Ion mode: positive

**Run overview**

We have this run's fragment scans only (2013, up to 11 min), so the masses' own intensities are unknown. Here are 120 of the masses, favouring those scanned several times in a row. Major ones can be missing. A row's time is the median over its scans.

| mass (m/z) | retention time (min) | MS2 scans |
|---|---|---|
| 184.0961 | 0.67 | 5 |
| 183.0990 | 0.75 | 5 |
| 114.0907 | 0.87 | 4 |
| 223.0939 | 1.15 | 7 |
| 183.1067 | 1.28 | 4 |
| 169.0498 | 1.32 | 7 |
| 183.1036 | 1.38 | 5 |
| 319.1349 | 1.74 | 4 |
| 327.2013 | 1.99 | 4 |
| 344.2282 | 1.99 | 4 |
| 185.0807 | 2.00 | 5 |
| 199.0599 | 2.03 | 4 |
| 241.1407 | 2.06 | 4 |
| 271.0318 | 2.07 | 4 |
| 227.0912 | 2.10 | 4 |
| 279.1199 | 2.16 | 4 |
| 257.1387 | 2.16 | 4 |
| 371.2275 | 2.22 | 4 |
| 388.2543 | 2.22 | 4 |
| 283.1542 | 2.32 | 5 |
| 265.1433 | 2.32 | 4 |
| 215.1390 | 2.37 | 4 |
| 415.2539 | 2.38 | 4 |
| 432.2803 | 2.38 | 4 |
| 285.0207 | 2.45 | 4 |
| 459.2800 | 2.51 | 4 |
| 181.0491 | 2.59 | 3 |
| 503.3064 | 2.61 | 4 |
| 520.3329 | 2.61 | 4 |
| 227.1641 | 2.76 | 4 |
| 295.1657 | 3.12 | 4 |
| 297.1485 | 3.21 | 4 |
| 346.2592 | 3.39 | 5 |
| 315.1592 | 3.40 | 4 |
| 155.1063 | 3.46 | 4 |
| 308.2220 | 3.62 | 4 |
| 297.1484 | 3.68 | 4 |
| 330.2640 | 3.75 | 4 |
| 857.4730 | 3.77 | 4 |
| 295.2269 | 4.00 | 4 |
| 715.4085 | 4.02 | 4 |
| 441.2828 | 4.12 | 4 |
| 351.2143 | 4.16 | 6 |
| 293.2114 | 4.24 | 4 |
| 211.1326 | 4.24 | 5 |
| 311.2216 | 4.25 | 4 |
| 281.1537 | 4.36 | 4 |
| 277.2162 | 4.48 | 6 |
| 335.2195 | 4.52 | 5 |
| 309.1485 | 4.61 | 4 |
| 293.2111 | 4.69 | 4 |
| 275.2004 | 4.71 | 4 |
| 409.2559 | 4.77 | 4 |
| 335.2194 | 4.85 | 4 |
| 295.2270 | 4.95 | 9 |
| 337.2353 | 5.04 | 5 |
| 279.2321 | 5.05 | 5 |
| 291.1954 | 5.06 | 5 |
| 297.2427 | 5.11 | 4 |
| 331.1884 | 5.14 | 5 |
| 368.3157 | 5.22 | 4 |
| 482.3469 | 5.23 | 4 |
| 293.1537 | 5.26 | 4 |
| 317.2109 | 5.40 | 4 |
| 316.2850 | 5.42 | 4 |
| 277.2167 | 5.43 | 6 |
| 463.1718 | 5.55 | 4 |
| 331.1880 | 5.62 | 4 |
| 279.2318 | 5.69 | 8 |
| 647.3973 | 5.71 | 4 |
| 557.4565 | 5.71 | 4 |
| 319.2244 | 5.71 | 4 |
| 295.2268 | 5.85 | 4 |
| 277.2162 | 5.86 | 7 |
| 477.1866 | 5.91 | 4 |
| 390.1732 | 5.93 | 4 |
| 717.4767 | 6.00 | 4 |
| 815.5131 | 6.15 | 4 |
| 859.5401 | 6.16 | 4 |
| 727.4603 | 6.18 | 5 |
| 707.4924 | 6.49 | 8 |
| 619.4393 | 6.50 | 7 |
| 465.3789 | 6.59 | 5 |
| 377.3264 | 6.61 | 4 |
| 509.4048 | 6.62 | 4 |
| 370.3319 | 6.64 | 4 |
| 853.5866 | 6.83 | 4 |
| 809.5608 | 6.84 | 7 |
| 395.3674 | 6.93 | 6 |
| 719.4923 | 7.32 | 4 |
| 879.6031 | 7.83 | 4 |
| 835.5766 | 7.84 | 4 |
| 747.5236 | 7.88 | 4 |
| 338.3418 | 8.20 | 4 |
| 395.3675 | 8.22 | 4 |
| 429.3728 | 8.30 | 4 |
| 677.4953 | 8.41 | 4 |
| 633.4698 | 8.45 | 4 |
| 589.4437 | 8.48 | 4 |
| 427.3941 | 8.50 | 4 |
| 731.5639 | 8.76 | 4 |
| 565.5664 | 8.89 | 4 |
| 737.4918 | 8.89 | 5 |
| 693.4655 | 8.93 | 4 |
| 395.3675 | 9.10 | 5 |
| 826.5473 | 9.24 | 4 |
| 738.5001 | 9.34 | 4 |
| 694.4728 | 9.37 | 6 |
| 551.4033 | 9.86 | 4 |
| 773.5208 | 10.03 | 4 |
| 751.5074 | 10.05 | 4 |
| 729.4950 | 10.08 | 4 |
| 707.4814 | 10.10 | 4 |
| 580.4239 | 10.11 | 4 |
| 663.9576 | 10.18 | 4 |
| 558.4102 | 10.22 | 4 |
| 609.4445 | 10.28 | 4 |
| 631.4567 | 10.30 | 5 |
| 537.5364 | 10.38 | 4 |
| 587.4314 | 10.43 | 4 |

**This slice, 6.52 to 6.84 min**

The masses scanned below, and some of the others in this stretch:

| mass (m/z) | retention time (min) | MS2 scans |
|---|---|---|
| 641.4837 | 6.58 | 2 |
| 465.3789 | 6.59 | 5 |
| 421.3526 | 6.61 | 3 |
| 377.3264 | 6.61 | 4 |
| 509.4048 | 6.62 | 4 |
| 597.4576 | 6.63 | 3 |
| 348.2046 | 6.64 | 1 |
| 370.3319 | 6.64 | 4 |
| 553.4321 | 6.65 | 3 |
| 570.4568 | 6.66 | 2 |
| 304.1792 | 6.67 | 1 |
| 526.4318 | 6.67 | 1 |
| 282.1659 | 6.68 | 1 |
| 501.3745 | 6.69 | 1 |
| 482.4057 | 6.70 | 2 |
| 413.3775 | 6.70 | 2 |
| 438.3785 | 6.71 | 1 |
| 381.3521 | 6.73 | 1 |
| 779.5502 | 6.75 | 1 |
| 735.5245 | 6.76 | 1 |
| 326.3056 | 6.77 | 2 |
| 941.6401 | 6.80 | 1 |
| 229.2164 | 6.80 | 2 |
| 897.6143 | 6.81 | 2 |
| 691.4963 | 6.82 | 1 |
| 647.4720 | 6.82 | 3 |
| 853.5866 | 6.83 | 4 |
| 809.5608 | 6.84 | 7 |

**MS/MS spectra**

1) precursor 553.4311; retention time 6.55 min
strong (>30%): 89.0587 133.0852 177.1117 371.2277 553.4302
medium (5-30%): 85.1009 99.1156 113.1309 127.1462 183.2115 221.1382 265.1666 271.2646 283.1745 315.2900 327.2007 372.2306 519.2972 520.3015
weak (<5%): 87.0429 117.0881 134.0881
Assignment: C29H61O9+; most likely C29H60O9 as [M+H]+. No structure assigned.
Ranked candidates for C29H60O9 [M+H]+:
  36% CCCCCCCCCCCCCOCCOCCOCCOCCOCCOCCOCCOCCO
  5% CC(C)CCCCCCCCCCOCCOCCOCCOCCOCCOCCOCCOCCO
  59% not listed
Annotated peaks:
  85.1009: C6H13+
  87.0429: C4H7O2+
  89.0587: C4H9O2+
  99.1156: C7H15+
  133.0852: C6H13O3+
  177.1117: C8H17O4+
  221.1382: C10H21O5+
  283.1745: C12H27O7+
  327.2007: C14H31O8+
  553.4302: C29H61O9+ precursor

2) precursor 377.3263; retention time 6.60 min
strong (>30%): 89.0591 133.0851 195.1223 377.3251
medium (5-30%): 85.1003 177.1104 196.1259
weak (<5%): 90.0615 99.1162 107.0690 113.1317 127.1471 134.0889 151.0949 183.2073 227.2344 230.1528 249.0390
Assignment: C21H45O5+; most likely C21H44O5 as [M+H]+. No structure assigned. Class: Organooxygen compounds.
Ranked candidates for C21H44O5 [M+H]+:
  43% 2-[2-[2-(2-tridecoxyethoxy)ethoxy]ethoxy]ethanol, CCCCCCCCCCCCCOCCOCCOCCOCCO
  5% 2-[2-[2-[2-(11-methyldodecoxy)ethoxy]ethoxy]ethoxy]ethanol, CC(C)CCCCCCCCCCOCCOCCOCCOCCO
  52% not listed
Annotated peaks:
  85.1003: C6H13+
  113.1317: C8H17+
  151.0949: C6H15O4+
  195.1223: C8H19O5+
  377.3251: C21H45O5+ precursor

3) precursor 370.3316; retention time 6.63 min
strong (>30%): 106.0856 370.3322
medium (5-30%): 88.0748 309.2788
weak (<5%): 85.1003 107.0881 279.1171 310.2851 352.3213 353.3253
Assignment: Tentative: FA 18:1 amide of diethanolamine (C22H43NO3, [M+H]+). Belongs to N-acyl amide.
Annotated peaks:
  88.0748: C4H10NO+
  106.0856: C4H12NO2+
  370.3322: C22H44NO3+ precursor

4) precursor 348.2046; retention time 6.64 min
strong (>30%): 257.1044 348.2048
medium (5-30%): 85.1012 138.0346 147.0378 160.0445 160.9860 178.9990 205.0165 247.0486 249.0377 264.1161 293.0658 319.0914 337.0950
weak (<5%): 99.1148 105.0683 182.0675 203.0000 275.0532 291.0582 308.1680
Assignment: By mass alone: 85.1012 C6H13+. Formula: undetermined. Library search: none.

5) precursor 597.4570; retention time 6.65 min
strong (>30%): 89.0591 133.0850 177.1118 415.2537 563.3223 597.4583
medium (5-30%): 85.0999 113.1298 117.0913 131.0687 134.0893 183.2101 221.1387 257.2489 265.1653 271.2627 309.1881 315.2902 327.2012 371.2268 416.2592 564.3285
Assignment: By mass alone: 89.0591 C4H9O2+. Often a marker: 89.0591 (polyethylene glycol unit); isomers are possible. Formula: undetermined. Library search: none.

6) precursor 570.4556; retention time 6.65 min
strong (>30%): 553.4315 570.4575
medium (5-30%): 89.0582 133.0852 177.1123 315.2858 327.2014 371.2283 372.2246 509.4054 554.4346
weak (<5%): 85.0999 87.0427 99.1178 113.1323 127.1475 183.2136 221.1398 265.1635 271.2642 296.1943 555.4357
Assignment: Appears at about the same time as scan 1, and the two masses fit one molecule, C29H60O9, as [M+H]+ there and [M+NH4]+ here. So this ion is probably C29H64NO9+.

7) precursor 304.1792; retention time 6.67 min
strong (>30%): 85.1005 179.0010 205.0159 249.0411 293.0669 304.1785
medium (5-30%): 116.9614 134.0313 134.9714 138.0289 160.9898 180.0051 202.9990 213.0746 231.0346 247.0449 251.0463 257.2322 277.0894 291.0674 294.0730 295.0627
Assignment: By mass alone: 85.1005 C6H13+. Formula: undetermined. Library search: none.

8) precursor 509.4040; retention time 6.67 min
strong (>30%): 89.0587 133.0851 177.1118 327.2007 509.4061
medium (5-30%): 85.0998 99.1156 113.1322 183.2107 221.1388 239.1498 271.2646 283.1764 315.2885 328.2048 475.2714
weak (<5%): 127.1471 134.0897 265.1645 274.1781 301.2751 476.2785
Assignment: Candidate ion formulas, none certain: C27H57O8+ 0.51. The first would be C27H56O8 as [M+H]+. Assuming C27H57O8+: assigned ions: 327.2007 C14H31O8+, 315.2885 C19H39O3+, 183.2107 C13H27+, 127.1471 C9H19+, 113.1322 C8H17+, 99.1156 C7H15+. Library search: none.

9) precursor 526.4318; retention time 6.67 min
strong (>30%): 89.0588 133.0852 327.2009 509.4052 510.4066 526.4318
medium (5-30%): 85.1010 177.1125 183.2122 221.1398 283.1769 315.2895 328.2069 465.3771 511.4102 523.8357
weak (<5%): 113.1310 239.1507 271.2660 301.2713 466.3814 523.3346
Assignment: Tentative composition C27H60NO8+. This ion alone may not settle the call.
Annotated peaks:
  85.1010: C6H13+
  113.1310: C8H17+
  327.2009: C14H31O8+
  465.3771: C25H53O7+ (loss of C2H7NO)
  526.4318: C27H60NO8+ precursor

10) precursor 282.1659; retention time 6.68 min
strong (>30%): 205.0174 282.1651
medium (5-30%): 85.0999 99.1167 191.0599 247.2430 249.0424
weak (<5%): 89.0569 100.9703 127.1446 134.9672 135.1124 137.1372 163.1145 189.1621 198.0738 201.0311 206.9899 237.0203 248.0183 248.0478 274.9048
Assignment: By mass alone: 135.1124 C5H15N2O2+, 99.1167 C7H15+. Formula: undetermined. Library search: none.

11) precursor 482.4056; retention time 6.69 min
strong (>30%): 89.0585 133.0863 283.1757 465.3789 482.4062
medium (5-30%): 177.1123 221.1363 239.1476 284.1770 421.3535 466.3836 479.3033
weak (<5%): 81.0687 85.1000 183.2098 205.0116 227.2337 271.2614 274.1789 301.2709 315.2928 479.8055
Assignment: Ion formula C25H56NO7+; adduct and structure open. This scan alone may not settle the call.

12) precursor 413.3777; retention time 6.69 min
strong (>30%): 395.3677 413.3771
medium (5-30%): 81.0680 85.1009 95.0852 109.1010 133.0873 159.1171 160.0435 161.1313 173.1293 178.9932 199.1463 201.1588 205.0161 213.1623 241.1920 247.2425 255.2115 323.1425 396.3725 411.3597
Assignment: Ion formula C29H49O+; adduct and structure open.

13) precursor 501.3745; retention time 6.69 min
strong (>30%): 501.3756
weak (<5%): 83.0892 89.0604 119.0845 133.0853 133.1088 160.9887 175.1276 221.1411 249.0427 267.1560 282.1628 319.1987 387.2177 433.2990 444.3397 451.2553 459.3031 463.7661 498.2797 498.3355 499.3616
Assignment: Tentative composition C26H54NaO7+. This scan alone may not settle the call.

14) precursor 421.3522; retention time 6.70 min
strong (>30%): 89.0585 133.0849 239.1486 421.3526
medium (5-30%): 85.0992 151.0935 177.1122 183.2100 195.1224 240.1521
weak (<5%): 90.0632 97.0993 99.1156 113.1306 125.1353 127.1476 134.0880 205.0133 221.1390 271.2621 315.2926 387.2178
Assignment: C23H49O6+; most likely C23H48O6 as [M+H]+. No structure assigned. Class: Organooxygen compounds.
Ranked candidates for C23H48O6 [M+H]+:
  46% 2-[2-[2-[2-(2-tridecoxyethoxy)ethoxy]ethoxy]ethoxy]ethanol, CCCCCCCCCCCCCOCCOCCOCCOCCOCCO
  4% CC(C)CC(C)CC(C)CC(C)COCCOCCOCCOCCOCCO
  3% CC(C)CC(C)CCCC(C)CCOCCOCCOCCOCCOCCO
  47% not listed
Annotated peaks:
  99.1156: C7H15+
  127.1476: C9H19+
  183.2100: C13H27+
  195.1224: C8H19O5+
  239.1486: C10H23O6+
  271.2621: C17H35O2+
  421.3526: C23H49O6+ precursor

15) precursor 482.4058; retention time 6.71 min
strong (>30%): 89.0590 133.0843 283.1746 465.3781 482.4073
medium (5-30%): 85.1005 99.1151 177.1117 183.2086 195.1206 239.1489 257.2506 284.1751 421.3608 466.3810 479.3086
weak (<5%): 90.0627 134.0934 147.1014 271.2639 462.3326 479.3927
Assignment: C25H56NO7+; most likely C25H52O7 as [M+NH4]+. No structure assigned. Class: Organooxygen compounds. This scan alone may not settle the call.
Ranked candidates for C25H52O7 [M+NH4]+:
  20% CCCCCCCCCCCCCOCCOCCOCCOCCOCCOCCO
  9% CCCCCCCCCCCC(C)OCCOCCOCCOCCOCCOCCO (in silico)
  71% not listed
Annotated peaks:
  85.1005: C6H13+
  147.1014: C7H15O3+
  283.1746: C12H27O7+
  465.3781: C25H53O7+ (loss of NH3)
  482.4073: C25H56NO7+ precursor

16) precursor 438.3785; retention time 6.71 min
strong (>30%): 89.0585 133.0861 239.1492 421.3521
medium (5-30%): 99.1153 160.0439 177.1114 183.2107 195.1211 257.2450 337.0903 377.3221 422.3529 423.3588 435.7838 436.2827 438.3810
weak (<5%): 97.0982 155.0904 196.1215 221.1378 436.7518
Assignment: Tentative composition C23H52NO6+. This ion alone may not settle the call.
Annotated peaks:
  183.2107: C13H27+
  195.1211: C8H19O5+
  421.3521: C23H49O6+ (loss of NH3)
  438.3810: C23H52NO6+ precursor

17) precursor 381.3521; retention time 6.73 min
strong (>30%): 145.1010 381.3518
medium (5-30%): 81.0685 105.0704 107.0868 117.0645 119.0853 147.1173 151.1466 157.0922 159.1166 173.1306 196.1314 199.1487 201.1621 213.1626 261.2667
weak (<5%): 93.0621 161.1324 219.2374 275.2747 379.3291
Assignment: Ion formula C28H45+; adduct and structure open. This scan alone may not settle the call.

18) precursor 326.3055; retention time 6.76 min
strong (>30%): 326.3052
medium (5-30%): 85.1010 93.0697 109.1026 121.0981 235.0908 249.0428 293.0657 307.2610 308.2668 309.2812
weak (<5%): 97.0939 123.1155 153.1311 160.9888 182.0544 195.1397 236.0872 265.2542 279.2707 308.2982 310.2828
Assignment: Ion formula C20H40NO2+; adduct and structure open.

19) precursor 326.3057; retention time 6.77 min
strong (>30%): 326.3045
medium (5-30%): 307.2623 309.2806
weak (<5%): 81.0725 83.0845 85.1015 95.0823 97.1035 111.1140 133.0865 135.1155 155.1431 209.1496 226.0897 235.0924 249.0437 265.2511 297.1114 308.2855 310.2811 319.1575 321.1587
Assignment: Ion formula C20H40NO2+; adduct and structure open.

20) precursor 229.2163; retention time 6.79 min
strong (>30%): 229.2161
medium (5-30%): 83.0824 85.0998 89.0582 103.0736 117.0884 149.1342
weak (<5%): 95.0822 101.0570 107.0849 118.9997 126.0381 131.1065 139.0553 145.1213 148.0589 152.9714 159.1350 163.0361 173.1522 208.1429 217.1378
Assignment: Ion formula C14H29O2+; adduct and structure open. This scan alone may not settle the call.

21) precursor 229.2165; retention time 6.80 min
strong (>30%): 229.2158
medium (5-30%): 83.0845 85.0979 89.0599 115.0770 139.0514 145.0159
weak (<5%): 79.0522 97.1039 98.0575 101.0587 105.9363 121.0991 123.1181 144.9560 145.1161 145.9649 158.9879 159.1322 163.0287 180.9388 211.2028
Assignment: Ion formula C14H29O2+; adduct and structure open.

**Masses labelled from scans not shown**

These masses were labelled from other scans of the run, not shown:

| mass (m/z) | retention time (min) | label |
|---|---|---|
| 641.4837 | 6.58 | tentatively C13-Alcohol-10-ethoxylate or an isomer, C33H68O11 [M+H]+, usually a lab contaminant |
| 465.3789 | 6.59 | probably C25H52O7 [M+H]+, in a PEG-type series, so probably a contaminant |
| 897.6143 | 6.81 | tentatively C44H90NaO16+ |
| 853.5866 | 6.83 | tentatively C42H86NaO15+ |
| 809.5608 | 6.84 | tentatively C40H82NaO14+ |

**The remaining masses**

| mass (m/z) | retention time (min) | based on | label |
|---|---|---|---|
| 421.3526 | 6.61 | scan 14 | probably C23H48O6 [M+H]+, in a PEG-type series, so probably a contaminant |
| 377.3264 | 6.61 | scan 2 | probably C21H44O5 [M+H]+, in a PEG-type series, so probably a contaminant |
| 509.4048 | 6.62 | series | likely a PEG-type polymer or detergent, one of a series 44.026 Da apart in neutral mass |
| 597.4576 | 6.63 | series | likely a PEG-type polymer or detergent, one of a series 44.026 Da apart in neutral mass |
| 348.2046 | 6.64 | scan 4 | unassigned |
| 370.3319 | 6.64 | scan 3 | tentatively FA 18:1 amide of diethanolamine or an isomer, C22H43NO3 [M+H]+, usually a lab contaminant |
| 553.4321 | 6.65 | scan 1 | probably C29H60O9 [M+H]+, in a PEG-type series, so probably a contaminant |
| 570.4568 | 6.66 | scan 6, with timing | probably [M+NH4]+ of the molecule that gives 553.4321 (C29H60O9), in a PEG-type series, so probably a contaminant |
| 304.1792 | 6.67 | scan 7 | unassigned |
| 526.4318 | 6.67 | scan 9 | tentatively C27H60NO8+ |
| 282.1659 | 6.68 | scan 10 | unassigned |
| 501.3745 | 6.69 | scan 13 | tentatively C26H54NaO7+ |
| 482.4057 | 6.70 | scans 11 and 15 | probably C25H52O7 [M+NH4]+ |
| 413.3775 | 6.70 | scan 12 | probably C29H49O+ |
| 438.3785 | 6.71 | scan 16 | tentatively C23H52NO6+ |
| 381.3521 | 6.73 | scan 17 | probably C28H45+ |
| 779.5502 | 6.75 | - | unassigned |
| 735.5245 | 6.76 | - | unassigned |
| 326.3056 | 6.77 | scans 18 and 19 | probably C20H40NO2+ |
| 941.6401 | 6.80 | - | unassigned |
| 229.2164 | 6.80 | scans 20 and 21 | probably C14H29O2+ |
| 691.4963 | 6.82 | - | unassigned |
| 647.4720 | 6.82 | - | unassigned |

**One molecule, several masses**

- At 6.65 min, 2 masses probably come from one molecule, C29H60O9, in a PEG-type series, so probably a contaminant: 553.4321 [M+H]+ and 570.4568 [M+NH4]+.